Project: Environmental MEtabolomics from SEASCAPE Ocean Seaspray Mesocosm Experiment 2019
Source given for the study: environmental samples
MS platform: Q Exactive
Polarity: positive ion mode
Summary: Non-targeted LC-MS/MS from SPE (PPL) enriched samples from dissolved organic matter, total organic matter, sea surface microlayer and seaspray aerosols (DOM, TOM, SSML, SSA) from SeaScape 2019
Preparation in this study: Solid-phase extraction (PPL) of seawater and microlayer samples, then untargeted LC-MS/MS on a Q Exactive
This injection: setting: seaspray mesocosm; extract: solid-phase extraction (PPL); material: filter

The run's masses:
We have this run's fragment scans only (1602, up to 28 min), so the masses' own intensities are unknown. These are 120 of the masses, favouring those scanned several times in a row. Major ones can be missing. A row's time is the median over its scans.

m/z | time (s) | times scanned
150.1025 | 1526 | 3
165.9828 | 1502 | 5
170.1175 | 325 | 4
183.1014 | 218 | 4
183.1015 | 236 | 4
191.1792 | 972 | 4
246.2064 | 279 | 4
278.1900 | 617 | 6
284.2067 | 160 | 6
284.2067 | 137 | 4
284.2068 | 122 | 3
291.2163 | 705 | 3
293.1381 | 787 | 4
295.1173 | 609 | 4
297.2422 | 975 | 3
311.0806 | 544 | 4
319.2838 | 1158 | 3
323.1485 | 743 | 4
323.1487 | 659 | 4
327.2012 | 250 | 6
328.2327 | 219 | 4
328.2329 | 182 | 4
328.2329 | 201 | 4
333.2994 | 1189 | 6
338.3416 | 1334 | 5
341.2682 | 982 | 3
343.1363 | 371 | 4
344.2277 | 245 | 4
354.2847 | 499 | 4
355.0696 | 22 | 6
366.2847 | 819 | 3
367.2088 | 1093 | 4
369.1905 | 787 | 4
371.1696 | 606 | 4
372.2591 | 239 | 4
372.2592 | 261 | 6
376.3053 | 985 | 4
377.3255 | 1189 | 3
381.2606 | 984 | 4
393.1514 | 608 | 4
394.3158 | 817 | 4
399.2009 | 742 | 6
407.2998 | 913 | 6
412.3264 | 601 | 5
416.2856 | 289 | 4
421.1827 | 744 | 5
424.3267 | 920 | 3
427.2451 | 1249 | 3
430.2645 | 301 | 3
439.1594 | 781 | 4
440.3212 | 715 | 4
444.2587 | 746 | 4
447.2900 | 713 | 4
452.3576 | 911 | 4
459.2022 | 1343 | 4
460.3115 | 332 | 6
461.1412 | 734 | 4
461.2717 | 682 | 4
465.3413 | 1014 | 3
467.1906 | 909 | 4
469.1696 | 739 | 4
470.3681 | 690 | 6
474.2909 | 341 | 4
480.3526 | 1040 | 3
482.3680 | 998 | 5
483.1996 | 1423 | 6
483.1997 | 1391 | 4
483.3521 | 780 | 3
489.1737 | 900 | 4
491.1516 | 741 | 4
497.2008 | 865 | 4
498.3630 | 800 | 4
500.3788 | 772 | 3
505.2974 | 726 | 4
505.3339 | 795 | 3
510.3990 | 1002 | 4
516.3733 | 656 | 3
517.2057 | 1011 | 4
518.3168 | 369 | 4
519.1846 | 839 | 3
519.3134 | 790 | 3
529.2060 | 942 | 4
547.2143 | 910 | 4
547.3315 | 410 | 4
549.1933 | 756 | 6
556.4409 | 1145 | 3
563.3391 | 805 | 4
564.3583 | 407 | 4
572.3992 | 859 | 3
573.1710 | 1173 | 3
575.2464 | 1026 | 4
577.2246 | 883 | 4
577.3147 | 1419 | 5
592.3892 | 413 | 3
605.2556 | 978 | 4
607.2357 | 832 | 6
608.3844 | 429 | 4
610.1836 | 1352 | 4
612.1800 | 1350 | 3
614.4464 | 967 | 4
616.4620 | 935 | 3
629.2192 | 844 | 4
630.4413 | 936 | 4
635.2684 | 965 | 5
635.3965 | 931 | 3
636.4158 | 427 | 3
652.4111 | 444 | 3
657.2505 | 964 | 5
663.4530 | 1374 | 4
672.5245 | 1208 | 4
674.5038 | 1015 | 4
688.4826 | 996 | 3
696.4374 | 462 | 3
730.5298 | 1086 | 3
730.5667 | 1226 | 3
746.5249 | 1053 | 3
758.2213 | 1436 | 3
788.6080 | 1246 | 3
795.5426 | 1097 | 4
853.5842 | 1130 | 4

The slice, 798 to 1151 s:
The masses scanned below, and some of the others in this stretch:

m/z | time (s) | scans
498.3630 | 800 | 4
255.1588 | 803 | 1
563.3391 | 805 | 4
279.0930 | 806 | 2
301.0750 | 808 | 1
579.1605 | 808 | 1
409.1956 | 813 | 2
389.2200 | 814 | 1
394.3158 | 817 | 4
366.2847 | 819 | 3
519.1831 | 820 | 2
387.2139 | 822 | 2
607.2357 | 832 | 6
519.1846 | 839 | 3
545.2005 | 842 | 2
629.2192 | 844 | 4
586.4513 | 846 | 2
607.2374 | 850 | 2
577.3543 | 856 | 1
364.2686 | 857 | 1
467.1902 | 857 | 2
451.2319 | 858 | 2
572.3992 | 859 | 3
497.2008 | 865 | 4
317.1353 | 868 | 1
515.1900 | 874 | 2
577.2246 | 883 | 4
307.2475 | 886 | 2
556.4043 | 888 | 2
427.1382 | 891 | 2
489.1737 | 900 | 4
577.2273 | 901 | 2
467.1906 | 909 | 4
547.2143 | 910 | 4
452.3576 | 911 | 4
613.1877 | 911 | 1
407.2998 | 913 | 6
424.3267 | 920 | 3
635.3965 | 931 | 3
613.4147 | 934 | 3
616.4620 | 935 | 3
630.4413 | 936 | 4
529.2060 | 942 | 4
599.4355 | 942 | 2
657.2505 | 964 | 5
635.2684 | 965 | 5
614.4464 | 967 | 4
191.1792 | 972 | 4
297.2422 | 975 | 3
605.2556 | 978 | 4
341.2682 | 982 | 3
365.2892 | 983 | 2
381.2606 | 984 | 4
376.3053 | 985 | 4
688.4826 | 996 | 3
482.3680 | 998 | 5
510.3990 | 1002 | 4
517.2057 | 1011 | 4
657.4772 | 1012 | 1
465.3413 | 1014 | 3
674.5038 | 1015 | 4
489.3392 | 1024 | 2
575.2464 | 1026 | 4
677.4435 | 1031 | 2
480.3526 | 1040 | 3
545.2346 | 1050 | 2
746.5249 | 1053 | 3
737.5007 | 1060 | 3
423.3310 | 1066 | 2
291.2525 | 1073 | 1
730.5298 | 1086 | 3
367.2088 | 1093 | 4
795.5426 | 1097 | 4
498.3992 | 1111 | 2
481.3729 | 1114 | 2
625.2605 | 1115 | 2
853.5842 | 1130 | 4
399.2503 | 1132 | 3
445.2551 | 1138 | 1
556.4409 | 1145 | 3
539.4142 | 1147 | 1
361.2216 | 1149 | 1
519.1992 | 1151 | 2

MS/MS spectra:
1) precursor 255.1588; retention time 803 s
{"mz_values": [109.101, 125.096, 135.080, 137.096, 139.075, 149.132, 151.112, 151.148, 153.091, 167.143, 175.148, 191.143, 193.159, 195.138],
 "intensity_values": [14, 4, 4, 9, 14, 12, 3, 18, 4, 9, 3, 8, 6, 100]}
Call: Ion formula C14H23O4+; adduct and structure open. Estimated probability 0.99.
Fragment ions: 109.101 = C8H13+ (C6H10O4 lost) | 135.080 = C9H11O+ (C5H12O3 lost) | 137.096 = C9H13O+ (C5H10O3 lost) | 139.075 = C8H11O2+ (C6H12O2 lost) | 149.132 = C11H17+ (C3H6O4 lost) | 151.148 = C11H19+ (C3H4O4 lost) | 167.143 = C11H19O+ (C3H4O3 lost) | 191.143 = C13H19O+ (CH2O2 + H2O lost) | 193.159 = C13H21O+ (CH2O3 lost) | 195.138 = C12H19O2+ (C2H4O2 lost)

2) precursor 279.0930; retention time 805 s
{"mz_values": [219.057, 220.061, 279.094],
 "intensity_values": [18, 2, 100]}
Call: Best ion formula, uncertain: C18H16OP+. A better scan would help confirm this.

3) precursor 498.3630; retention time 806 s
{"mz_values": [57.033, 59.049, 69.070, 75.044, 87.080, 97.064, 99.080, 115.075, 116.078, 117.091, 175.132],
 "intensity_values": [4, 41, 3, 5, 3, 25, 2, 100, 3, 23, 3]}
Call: Ion C24H52NO9+, likely [M+NH4]+ of C24H48O9; structure open. Estimated probability 0.86. Class: Organooxygen compounds.
Fragment ions: 57.033 = C3H5O+ | 59.049 = C3H7O+ | 75.044 = C3H7O2+ | 97.064 = C6H9O+ | 115.075 = C6H11O2+ | 117.091 = C6H13O2+

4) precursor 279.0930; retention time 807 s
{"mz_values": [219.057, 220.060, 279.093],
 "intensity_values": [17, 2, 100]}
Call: Best ion formula, uncertain: C18H16OP+. A better scan would help confirm this.

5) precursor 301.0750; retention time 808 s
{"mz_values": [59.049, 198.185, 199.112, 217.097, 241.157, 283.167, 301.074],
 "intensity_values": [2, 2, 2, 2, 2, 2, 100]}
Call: Best ion formula, uncertain: C18H15NaOP+. Another ion of the same compound would help confirm this.

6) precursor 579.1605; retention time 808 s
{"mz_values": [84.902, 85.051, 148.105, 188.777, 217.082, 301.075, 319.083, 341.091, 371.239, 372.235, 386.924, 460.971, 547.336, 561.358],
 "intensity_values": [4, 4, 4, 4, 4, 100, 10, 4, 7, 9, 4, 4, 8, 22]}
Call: Best ion formula, uncertain: C36H30NaO2P2+. Another ion of the same compound would help confirm this.

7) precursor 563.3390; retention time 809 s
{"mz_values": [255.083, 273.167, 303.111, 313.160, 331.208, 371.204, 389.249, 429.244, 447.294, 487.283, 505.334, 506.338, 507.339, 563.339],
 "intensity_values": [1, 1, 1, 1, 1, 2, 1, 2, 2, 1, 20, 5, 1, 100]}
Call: Ion C26H52NaO11+, likely [M+Na]+ of C26H52O11; structure open. Estimated probability 0.81.
Fragment ions: 331.208 = C15H32NaO6+ | 371.204 = C17H32NaO7+ (C9H20O4 lost) | 389.249 = C18H38NaO7+ (C8H14O4 lost) | 429.244 = C20H38NaO8+ (C6H14O3 lost) | 447.294 = C23H43O8+ | 505.334 = C24H50NaO9+ (C2H2O2 lost) | 563.339 = C26H52NaO11+ precursor
Chance of each structure for C26H52O11 [M+Na]+: CC(O)COC(C)COC(C)COC(C)COC(C)COC(C)COC(C)COC(C)COCC(=O)O (in silico) 0.09 | CC(CO)OCC(C)OCC(C)OCC(C)OCC(C)OCC(C)OCC(C)OCC(C)OCC(=O)O (in silico) 0.06 | something else 0.85

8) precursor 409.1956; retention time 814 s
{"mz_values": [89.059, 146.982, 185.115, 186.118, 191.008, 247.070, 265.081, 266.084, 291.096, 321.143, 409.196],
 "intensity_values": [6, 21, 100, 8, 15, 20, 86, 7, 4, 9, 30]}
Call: [M+Na]+ of C16H35O8P; best candidate, uncertain: bis[2-(2-butoxyethoxy)ethyl] hydrogen phosphate, CCCCOCCOCCOP(=O)(O)OCCOCCOCCCC. Estimated probability 0.69. Class: Organic phosphoric acids and derivatives.
Fragment ions: 89.059 = C4H9O2+ | 146.982 = C2H5NaO4P+ | 185.115 = C8H18NaO3+ | 191.008 = C4H9NaO5P+ | 247.070 = C8H17NaO5P+ (C8H18O3 lost) | 265.081 = C8H19NaO6P+ (C8H16O2 lost) | 321.143 = C12H27NaO6P+ (C4H8O2 lost) | 409.196 = C16H35NaO8P+ precursor
Chance of each structure for C16H35O8P [M+Na]+: bis[2-(2-butoxyethoxy)ethyl] hydrogen phosphate, CCCCOCCOCCOP(=O)(O)OCCOCCOCCCC 0.69 | something else 0.31

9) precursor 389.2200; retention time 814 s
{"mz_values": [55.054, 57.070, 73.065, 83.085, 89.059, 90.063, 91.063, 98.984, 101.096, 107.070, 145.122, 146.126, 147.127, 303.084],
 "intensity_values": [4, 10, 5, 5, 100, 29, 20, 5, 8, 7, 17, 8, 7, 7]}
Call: Low-mass fragments fit 145.122 C8H17O2+, 107.070 C4H11O3+, 101.096 C6H13O+, 89.059 C4H9O2+, 73.065 C4H9O+, 57.070 C4H9+.

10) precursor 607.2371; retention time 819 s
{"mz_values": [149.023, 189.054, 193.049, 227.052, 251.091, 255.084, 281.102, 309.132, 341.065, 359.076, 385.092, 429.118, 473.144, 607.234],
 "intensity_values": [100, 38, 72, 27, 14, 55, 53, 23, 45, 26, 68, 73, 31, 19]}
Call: Ion C28H40NaO13+, likely [M+Na]+ of C28H40O13; structure open. A better scan would help confirm this. Estimated probability 0.74.
Fragment ions: 149.023 = C8H5O3+ | 189.054 = C11H9O3+ | 193.049 = C10H9O4+ | 227.052 = C8H12NaO6+ | 251.091 = C13H15O5+ | 255.084 = C10H16NaO6+ | 281.102 = C14H17O6+ | 309.132 = C16H21O6+ | 607.234 = C28H40NaO13+ precursor

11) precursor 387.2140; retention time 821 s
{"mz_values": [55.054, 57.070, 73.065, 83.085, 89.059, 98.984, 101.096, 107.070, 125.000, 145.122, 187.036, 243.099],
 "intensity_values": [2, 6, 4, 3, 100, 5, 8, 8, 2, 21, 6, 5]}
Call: [M+H]+ of C16H35O8P; best candidate, uncertain: bis[2-(2-butoxyethoxy)ethyl] hydrogen phosphate, CCCCOCCOCCOP(=O)(O)OCCOCCOCCCC. Estimated probability 0.69. Class: Organic phosphoric acids and derivatives.
Fragment ions: 57.070 = C4H9+ | 89.059 = C4H9O2+ | 98.984 = H4O4P+ | 101.096 = C6H13O+ | 107.070 = C4H11O3+ | 145.122 = C8H17O2+ | 187.036 = C4H12O6P+ | 243.099 = C8H20O6P+ (C8H16O2 lost)
Chance of each structure for C16H35O8P [M+H]+: bis[2-(2-butoxyethoxy)ethyl] hydrogen phosphate, CCCCOCCOCCOP(=O)(O)OCCOCCOCCCC 0.69 | something else 0.31

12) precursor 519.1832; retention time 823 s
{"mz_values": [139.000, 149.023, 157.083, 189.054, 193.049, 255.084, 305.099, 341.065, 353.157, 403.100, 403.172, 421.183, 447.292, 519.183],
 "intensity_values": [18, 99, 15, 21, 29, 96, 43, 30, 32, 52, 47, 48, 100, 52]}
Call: Ion C24H32NaO11+, likely [M+Na]+ of C24H32O11; structure open. Estimated probability 0.87. Class: Carboxylic acids and derivatives. A better scan would help confirm this.
Fragment ions: 139.000 = C4H4NaO4+ | 149.023 = C8H5O3+ | 157.083 = C6H14NaO3+ | 189.054 = C11H9O3+ | 193.049 = C10H9O4+ | 255.084 = C10H16NaO6+ | 305.099 = C14H18NaO6+ | 353.157 = C16H26NaO7+ (C8H6O4 lost) | 403.100 = C18H20NaO9+ (C6H12O2 lost) | 403.172 = C20H28NaO7+ (C4H4O4 lost) | 421.183 = C20H30NaO8+ (C4H2O3 lost) | 519.183 = C24H32NaO11+ precursor

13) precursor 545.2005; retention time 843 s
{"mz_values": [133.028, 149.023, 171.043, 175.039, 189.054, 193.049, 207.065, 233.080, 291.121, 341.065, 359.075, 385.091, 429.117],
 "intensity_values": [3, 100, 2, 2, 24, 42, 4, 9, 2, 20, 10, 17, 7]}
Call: Ion formula C28H33O11+; adduct and structure open. Estimated probability 0.97.
Fragment ions: 149.023 = C8H5O3+ | 189.054 = C11H9O3+ | 193.049 = C10H9O4+ | 233.080 = C13H13O4+ | 341.065 = C18H13O7+ | 359.075 = C18H15O8+ (C10H18O3 lost) | 385.091 = C20H17O8+ (C8H16O3 lost) | 429.117 = C22H21O9+ (C6H12O2 lost)

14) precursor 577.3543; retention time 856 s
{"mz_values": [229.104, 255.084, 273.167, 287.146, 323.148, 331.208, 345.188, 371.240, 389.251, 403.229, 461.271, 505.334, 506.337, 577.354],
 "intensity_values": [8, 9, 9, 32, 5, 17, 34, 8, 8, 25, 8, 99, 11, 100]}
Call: Ion C27H54NaO11+, likely [M+Na]+ of C27H54O11; structure open. Estimated probability 0.96.
Fragment ions: 229.104 = C9H18NaO5+ | 273.167 = C12H26NaO5+ | 287.146 = C12H24NaO6+ | 331.208 = C15H32NaO6+ | 345.188 = C15H30NaO7+ | 371.240 = C18H36NaO6+ | 389.251 = C18H38NaO7+ (C9H16O4 lost) | 403.229 = C18H36NaO8+ (C9H18O3 lost) | 461.271 = C21H42NaO9+ (C6H12O2 lost) | 505.334 = C24H50NaO9+ (C3H4O2 lost) | 577.354 = C27H54NaO11+ precursor
Chance of each structure for C27H54O11 [M+Na]+: CC(O)COC(C)COC(C)COC(C)COC(C)COC(C)COC(C)COC(C)COCCC(=O)O 0.25 | CC(CO)OCC(C)OCC(C)OCC(C)OCC(C)OCC(C)OCC(C)OCC(C)OCCC(=O)O (in silico) 0.05 | something else 0.70

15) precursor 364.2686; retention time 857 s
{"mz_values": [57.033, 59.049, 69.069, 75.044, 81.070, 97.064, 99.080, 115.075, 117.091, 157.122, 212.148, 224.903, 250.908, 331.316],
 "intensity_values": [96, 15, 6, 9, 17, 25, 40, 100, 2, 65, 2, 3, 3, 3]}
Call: Ion C18H38NO6+, likely [M+NH4]+ of C18H34O6; structure open. Estimated probability 0.99.
Fragment ions: 57.033 = C3H5O+ | 59.049 = C3H7O+ | 69.069 = C5H9+ | 75.044 = C3H7O2+ | 81.070 = C6H9+ | 97.064 = C6H9O+ | 99.080 = C6H11O+ | 115.075 = C6H11O2+ | 157.122 = C9H17O2+

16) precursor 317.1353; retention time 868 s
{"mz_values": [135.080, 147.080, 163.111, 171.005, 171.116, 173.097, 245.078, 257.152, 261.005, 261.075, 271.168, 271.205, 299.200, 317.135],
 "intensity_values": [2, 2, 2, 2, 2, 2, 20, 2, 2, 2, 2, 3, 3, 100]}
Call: Best ion formula, uncertain: C16H22NaO5+. Estimated probability 0.83.
Fragment ions: 135.080 = C9H11O+ (C7H11NaO4 lost) | 147.080 = C10H11O+ (C6H11NaO4 lost) | 163.111 = C11H15O+ (C5H7NaO4 lost) | 171.116 = C13H15+ (C3H7NaO5 lost) | 173.097 = C12H13O+ (C4H9NaO4 lost) | 245.078 = C12H14NaO4+ (C4H8O lost) | 317.135 = C16H22NaO5+ precursor

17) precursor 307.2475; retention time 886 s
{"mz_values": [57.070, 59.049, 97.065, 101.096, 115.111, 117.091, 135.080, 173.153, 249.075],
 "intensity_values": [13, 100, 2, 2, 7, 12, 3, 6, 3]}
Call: Ion C16H35O5+, likely [M+H]+ of C16H34O5; structure open. Estimated probability 0.98. Class: Organooxygen compounds.
Fragment ions: 57.070 = C4H9+ | 59.049 = C3H7O+ | 115.111 = C7H15O+ (C9H20O4 lost) | 117.091 = C6H13O2+ (C10H22O3 lost) | 173.153 = C10H21O2+ (C6H14O3 lost)

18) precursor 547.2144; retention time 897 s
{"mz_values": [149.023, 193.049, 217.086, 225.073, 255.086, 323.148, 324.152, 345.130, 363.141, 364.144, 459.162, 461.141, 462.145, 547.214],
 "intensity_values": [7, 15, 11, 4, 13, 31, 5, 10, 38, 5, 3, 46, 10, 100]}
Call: Ion C26H36NaO11+, likely [M+Na]+ of C26H36O11; structure open. Estimated probability 0.92.
Fragment ions: 149.023 = C8H5O3+ | 193.049 = C10H9O4+ | 217.086 = C13H13O3+ | 225.073 = C9H14NaO5+ | 255.086 = C12H15O6+ | 323.148 = C17H23O6+ | 345.130 = C17H22NaO6+ | 363.141 = C17H24NaO7+ (C9H12O4 lost) | 459.162 = C22H28NaO9+ (C4H8O2 lost) | 461.141 = C21H26NaO10+ (C5H10O lost) | 547.214 = C26H36NaO11+ precursor

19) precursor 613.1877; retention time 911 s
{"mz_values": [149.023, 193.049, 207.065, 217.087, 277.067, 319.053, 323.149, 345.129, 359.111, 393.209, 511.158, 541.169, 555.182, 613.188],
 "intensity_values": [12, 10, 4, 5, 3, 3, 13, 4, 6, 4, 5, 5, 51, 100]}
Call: Ion C29H34NaO13+, likely [M+Na]+ of C29H34O13; structure open. Estimated probability 0.92.
Fragment ions: 149.023 = C8H5O3+ | 193.049 = C10H9O4+ | 207.065 = C11H11O4+ | 277.067 = C12H14NaO6+ | 323.149 = C17H23O6+ | 345.129 = C17H22NaO6+ | 359.111 = C19H19O7+ | 511.158 = C27H27O10+ | 541.169 = C28H29O11+ | 555.182 = C27H32NaO11+ (C2H2O2 lost) | 613.188 = C29H34NaO13+ precursor

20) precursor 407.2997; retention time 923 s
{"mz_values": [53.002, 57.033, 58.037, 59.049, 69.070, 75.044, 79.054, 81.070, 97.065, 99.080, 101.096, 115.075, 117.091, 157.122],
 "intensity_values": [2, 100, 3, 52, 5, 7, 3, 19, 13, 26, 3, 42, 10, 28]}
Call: Ion formula C21H43O7+; adduct and structure open. Estimated probability 0.99. Class: Organooxygen compounds.
Fragment ions: 57.033 = C3H5O+ | 59.049 = C3H7O+ | 69.070 = C5H9+ | 75.044 = C3H7O2+ | 81.070 = C6H9+ | 97.065 = C6H9O+ | 99.080 = C6H11O+ | 115.075 = C6H11O2+ | 117.091 = C6H13O2+ | 157.122 = C9H17O2+

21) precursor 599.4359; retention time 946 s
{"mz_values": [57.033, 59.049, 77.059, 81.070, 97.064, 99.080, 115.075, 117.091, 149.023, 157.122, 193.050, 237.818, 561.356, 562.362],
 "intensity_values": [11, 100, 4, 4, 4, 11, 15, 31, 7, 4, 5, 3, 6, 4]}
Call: [M+H]+ of C30H62O11; best candidate, uncertain: PPG (10), CC(O)COC(C)COC(C)COC(C)COC(C)COC(C)COC(C)COC(C)COC(C)COC(C)CO. Estimated probability 0.70. Class: Organooxygen compounds.
Fragment ions: 57.033 = C3H5O+ | 59.049 = C3H7O+ | 77.059 = C3H9O2+ | 97.064 = C6H9O+ | 99.080 = C6H11O+ | 115.075 = C6H11O2+ | 117.091 = C6H13O2+ | 149.023 = C8H5O3+ | 193.050 = C10H9O4+
Chance of each structure for C30H62O11 [M+H]+: PPG (10), CC(O)COC(C)COC(C)COC(C)COC(C)COC(C)COC(C)COC(C)COC(C)COC(C)CO 0.70 | CC(O)COC(C)COC(C)COC(C)COC(C)COCC(C)OCC(C)OCC(C)OCC(C)OCC(C)O 0.05 | something else 0.25

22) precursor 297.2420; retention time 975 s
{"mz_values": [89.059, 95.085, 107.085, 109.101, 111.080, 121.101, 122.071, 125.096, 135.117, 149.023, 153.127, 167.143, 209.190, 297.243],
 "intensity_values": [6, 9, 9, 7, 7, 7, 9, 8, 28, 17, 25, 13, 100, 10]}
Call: Ion C18H33O3+, likely [M+H]+ of C18H32O3; structure open. Estimated probability 0.88.
Fragment ions: 95.085 = C7H11+ | 107.085 = C8H11+ (C10H22O3 lost) | 109.101 = C8H13+ (C10H20O3 lost) | 111.080 = C7H11O+ (C11H22O2 lost) | 121.101 = C9H13+ (C9H20O3 lost) | 125.096 = C8H13O+ (C10H20O2 lost) | 135.117 = C10H15+ (C8H18O3 lost) | 153.127 = C10H17O+ (C8H16O2 lost) | 167.143 = C11H19O+ (C7H14O2 lost) | 209.190 = C14H25O+ (C4H8O2 lost) | 297.243 = C18H33O3+ precursor

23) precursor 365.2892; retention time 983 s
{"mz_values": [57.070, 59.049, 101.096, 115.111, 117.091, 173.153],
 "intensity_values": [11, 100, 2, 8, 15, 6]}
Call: Ion C19H41O6+, likely [M+H]+ of C19H40O6; structure open. Estimated probability 0.98. Class: Organooxygen compounds.
Fragment ions: 57.070 = C4H9+ | 59.049 = C3H7O+ | 115.111 = C7H15O+ | 117.091 = C6H13O2+ | 173.153 = C10H21O2+ (C9H20O4 lost)
Chance of each structure for C19H40O6 [M+H]+: 5,8,11,14-tetramethyl-4,7,10,13,16-pentaoxaicosan-2-ol, CCCCOCC(C)OCC(C)OCC(C)OCC(C)OCC(C)O 0.08 | CCCCOC(C)COC(C)COC(C)COC(C)COC(C)CO 0.06 | something else 0.86

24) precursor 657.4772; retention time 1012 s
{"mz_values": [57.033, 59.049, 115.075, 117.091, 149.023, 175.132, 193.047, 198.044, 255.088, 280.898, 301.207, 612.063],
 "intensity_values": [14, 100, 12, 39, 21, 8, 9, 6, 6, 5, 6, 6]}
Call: Best structure, with high confidence: PPG (11), CC(O)COC(C)COC(C)COC(C)COC(C)COC(C)COC(C)COC(C)COC(C)COC(C)COC(C)CO (C33H68O12, [M+H]+). Estimated probability 0.90. Class: Organooxygen compounds.
Fragment ions: 57.033 = C3H5O+ | 59.049 = C3H7O+ | 115.075 = C6H11O2+ | 117.091 = C6H13O2+ | 149.023 = C8H5O3+ | 175.132 = C9H19O3+
Chance of each structure for C33H68O12 [M+H]+: PPG (11), CC(O)COC(C)COC(C)COC(C)COC(C)COC(C)COC(C)COC(C)COC(C)COC(C)COC(C)CO 0.90 | something else 0.10

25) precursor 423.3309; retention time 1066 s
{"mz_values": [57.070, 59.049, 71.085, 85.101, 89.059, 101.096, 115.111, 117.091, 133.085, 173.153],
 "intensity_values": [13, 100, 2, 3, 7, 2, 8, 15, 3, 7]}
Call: Ion formula C22H47O7+; adduct and structure open. Estimated probability 0.99. Class: Organooxygen compounds.
Fragment ions: 57.070 = C4H9+ | 59.049 = C3H7O+ | 89.059 = C4H9O2+ | 115.111 = C7H15O+ | 117.091 = C6H13O2+ | 173.153 = C10H21O2+
Chance of each structure for C22H46O7 [M+H]+: CCCCOCC(C)OCC(C)OCC(C)OCC(C)OCC(C)OCC(C)O 0.23 | CCCCOC(C)COC(C)COC(C)COC(C)COC(C)COC(C)CO 0.06 | CC(C)COC(C)COC(C)COC(C)COC(C)COC(C)COC(C)CO 0.05 | something else 0.66

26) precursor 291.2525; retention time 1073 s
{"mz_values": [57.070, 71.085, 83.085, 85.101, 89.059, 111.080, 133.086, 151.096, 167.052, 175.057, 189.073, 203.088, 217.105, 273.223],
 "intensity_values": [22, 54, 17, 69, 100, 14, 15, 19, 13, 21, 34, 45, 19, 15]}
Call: Ion C16H35O4+, likely [M+H]+ of C16H34O4; structure open. Estimated probability 0.84.
Fragment ions: 57.070 = C4H9+ | 71.085 = C5H11+ | 83.085 = C6H11+ | 85.101 = C6H13+ | 111.080 = C7H11O+ | 151.096 = C6H15O4+ (C10H20 lost)

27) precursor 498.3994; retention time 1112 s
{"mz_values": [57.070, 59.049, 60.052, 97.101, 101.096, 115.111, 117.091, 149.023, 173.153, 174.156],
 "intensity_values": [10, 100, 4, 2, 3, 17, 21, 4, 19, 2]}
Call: Ion C25H56NO8+, likely [M+NH4]+ of C25H52O8; structure open. Estimated probability 0.95. Class: Organooxygen compounds.
Fragment ions: 57.070 = C4H9+ | 59.049 = C3H7O+ | 115.111 = C7H15O+ | 117.091 = C6H13O2+ | 173.153 = C10H21O2+
Chance of each structure for C25H52O8 [M+NH4]+: CCCCOCC(C)OCC(C)OCC(C)OCC(C)OCC(C)OCC(C)OCC(C)O 0.25 | CCCCOC(C)COC(C)COC(C)COC(C)COC(C)COC(C)COC(C)CO 0.07 | something else 0.68

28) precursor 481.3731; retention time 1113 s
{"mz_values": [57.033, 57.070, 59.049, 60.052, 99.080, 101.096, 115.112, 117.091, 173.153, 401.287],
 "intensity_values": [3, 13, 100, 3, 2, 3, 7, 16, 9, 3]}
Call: Elutes with scan 27, and the two masses fit one molecule, C25H52O8, as [M+NH4]+ there and [M+H]+ here. That would make the ion C25H53O8+.
Fragment ions: 57.070 = C4H9+ | 59.049 = C3H7O+ | 115.112 = C7H15O+ | 117.091 = C6H13O2+ | 173.153 = C10H21O2+
Chance of each structure for C25H52O8 [M+H]+: CCCCOCC(C)OCC(C)OCC(C)OCC(C)OCC(C)OCC(C)OCC(C)O 0.19 | CCCCOC(C)COC(C)COC(C)COC(C)COC(C)COC(C)COC(C)CO 0.08 | CCC(C)OCC(C)OCC(C)OCC(C)OCC(C)OCC(C)OCC(C)OCC(C)O 0.05 | CC(C)COC(C)COC(C)COC(C)COC(C)COC(C)COC(C)COC(C)CO 0.04 | something else 0.64

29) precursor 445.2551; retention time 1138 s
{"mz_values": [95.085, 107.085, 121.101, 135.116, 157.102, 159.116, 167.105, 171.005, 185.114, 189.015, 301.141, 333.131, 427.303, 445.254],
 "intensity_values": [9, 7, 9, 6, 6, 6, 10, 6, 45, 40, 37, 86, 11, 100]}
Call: Ion C24H38NaO6+, likely [M+Na]+ of C24H38O6; structure open. Estimated probability 0.97.
Fragment ions: 95.085 = C7H11+ | 107.085 = C8H11+ | 121.101 = C9H13+ | 135.116 = C10H15+ | 159.116 = C12H15+ | 167.105 = C8H16NaO2+ | 185.114 = C8H18NaO3+ | 189.015 = C8H6NaO4+ | 301.141 = C16H22NaO4+ (C8H16O2 lost) | 333.131 = C16H22NaO6+ (C8H16 lost) | 445.254 = C24H38NaO6+ precursor

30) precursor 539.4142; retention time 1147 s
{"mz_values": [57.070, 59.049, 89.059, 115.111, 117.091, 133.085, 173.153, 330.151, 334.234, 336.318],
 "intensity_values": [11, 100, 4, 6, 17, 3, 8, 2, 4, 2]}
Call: Ion C28H59O9+, likely [M+H]+ of C28H58O9; structure open. Estimated probability 0.90. Class: Organooxygen compounds.
Fragment ions: 57.070 = C4H9+ | 59.049 = C3H7O+ | 115.111 = C7H15O+ | 117.091 = C6H13O2+ | 173.153 = C10H21O2+

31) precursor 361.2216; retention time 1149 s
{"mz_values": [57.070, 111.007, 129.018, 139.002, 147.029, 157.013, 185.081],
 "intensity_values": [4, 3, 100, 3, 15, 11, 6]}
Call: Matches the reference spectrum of Tributyl citrate. Formula C18H32O7, ion [M+H]+, structure CCCCOC(=O)CC(O)(CC(=O)OCCCC)C(=O)OCCCC. Stereochemistry is not determined.
Fragment ions: 57.070 = C4H9+ (*CCCC) | 111.007 = C5H3O3+ | 129.018 = C5H5O4+ | 157.013 = C6H5O5+ | 185.081 = C9H13O4+ (C9H20O3 lost)

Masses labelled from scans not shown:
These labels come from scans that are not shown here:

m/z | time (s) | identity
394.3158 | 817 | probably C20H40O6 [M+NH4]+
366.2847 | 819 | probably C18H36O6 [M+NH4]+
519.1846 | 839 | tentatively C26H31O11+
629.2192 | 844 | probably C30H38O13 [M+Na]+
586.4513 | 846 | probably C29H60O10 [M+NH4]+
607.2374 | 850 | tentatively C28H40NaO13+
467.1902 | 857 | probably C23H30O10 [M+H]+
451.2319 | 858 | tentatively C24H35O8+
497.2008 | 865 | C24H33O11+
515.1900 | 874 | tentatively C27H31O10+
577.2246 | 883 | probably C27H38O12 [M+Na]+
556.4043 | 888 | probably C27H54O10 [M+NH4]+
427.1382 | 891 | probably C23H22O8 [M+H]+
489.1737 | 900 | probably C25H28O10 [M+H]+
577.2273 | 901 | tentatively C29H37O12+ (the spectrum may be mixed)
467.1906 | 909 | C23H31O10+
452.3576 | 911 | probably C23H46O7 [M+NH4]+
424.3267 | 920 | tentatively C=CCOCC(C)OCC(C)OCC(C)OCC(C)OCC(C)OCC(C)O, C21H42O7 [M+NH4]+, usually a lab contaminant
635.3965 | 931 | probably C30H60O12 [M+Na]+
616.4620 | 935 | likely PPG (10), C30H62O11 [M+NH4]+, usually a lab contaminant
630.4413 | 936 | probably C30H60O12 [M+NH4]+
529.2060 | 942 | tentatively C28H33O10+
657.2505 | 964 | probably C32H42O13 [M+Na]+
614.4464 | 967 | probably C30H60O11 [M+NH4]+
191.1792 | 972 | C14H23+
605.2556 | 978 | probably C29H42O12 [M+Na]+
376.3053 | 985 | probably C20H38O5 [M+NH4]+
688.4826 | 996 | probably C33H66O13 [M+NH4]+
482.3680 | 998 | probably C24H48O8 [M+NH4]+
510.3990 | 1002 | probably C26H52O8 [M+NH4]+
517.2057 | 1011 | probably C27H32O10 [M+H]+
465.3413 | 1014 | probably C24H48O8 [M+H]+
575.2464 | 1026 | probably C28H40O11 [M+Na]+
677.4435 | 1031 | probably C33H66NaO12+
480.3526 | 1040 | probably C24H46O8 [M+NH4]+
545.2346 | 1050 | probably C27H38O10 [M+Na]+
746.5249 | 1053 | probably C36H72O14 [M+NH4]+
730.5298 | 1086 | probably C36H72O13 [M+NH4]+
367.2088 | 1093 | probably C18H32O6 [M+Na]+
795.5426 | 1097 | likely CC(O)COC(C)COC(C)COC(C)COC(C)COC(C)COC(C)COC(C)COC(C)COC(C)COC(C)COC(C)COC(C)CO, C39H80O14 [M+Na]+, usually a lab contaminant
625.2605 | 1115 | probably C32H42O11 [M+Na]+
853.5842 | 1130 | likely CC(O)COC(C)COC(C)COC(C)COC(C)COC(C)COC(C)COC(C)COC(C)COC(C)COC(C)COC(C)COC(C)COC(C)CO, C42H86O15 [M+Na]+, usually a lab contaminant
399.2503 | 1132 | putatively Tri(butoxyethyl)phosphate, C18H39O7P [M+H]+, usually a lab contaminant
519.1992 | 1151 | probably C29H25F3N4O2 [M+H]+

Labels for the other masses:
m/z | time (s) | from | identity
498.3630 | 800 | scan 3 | probably C24H48O9 [M+NH4]+
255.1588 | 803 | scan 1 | C14H23O4+
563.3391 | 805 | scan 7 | probably C26H52O11 [M+Na]+
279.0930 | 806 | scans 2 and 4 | tentatively C18H16OP+
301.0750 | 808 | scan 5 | tentatively C18H15NaOP+
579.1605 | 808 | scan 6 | tentatively C36H30NaO2P2+
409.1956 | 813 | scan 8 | tentatively bis[2-(2-butoxyethoxy)ethyl] hydrogen phosphate, C16H35O8P [M+Na]+, usually a lab contaminant
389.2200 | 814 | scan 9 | unknown
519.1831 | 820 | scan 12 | probably C24H32O11 [M+Na]+
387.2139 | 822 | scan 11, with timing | tentatively bis[2-(2-butoxyethoxy)ethyl] hydrogen phosphate, C16H35O8P [M+H]+, usually a lab contaminant, though it may just be [M+K]+ of the molecule that gives 366.2847 (C18H36O6)
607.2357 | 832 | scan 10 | probably C28H40O13 [M+Na]+
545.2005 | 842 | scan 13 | C28H33O11+
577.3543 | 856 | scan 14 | probably C27H54O11 [M+Na]+
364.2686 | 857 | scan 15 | probably C18H34O6 [M+NH4]+
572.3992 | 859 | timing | probably [M+NH4]+ of the molecule that gives 577.3543 (C27H54O11)
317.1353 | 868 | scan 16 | tentatively C16H22NaO5+
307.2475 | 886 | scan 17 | probably C16H34O5 [M+H]+
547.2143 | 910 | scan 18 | probably C26H36O11 [M+Na]+
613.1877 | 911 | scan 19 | probably C29H34O13 [M+Na]+
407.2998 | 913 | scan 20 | C21H43O7+
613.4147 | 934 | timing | probably [M+H]+ of the molecule that gives 630.4413 (C30H60O12)
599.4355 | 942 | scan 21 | tentatively PPG (10), C30H62O11 [M+H]+, usually a lab contaminant
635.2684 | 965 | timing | probably [M+H]+ of the molecule that gives 657.2505 (C32H42O13)
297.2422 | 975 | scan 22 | probably C18H32O3 [M+H]+
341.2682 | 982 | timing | probably [M+H-H2O]+ of the molecule that gives 376.3053 (C20H38O5)
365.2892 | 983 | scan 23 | probably C19H40O6 [M+H]+
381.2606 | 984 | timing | probably [M+Na]+ of the molecule that gives 376.3053 (C20H38O5)
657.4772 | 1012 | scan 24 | PPG (11), C33H68O12 [M+H]+, usually a lab contaminant
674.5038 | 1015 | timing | probably [M+NH4]+ of the molecule that gives 657.4772 (PPG (11)), usually a lab contaminant
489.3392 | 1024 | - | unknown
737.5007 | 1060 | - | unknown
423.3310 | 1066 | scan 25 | C22H47O7+
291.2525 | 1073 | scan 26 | probably C16H34O4 [M+H]+
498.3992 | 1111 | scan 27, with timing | probably [M+NH4]+ of the molecule that gives 481.3729 (C25H52O8)
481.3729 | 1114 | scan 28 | probably C25H52O8 [M+H]+
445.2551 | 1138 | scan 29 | probably C24H38O6 [M+Na]+
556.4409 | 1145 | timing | probably [M+NH4]+ of the molecule that gives 539.4142 (C28H58O9)
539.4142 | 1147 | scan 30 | probably C28H58O9 [M+H]+
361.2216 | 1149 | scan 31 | putatively Tributyl citrate, C18H32O7 [M+H]+, usually a lab contaminant

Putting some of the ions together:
- At 856 s, 2 masses probably come from one molecule, C27H54O11: 577.3543 [M+Na]+ and 572.3992 [M+NH4]+.
- At 936 s, 2 masses probably come from one molecule, C30H60O12: 630.4413 [M+NH4]+ and 613.4147 [M+H]+.
- At 964 s, 2 masses probably come from one molecule, C32H42O13: 657.2505 [M+Na]+ and 635.2684 [M+H]+.
- At 985 s, 3 masses probably come from one molecule, C20H38O5: 376.3053 [M+NH4]+, 381.2606 [M+Na]+ and 341.2682 [M+H-H2O]+.
- At 1012 s, 2 masses probably come from one molecule, PPG (11) (C33H68O12), usually a lab contaminant: 657.4772 [M+H]+ and 674.5038 [M+NH4]+.
- At 1114 s, 2 masses probably come from one molecule, C25H52O8: 481.3729 [M+H]+ and 498.3992 [M+NH4]+.
- At 1147 s, 2 masses probably come from one molecule, C28H58O9: 539.4142 [M+H]+ and 556.4409 [M+NH4]+.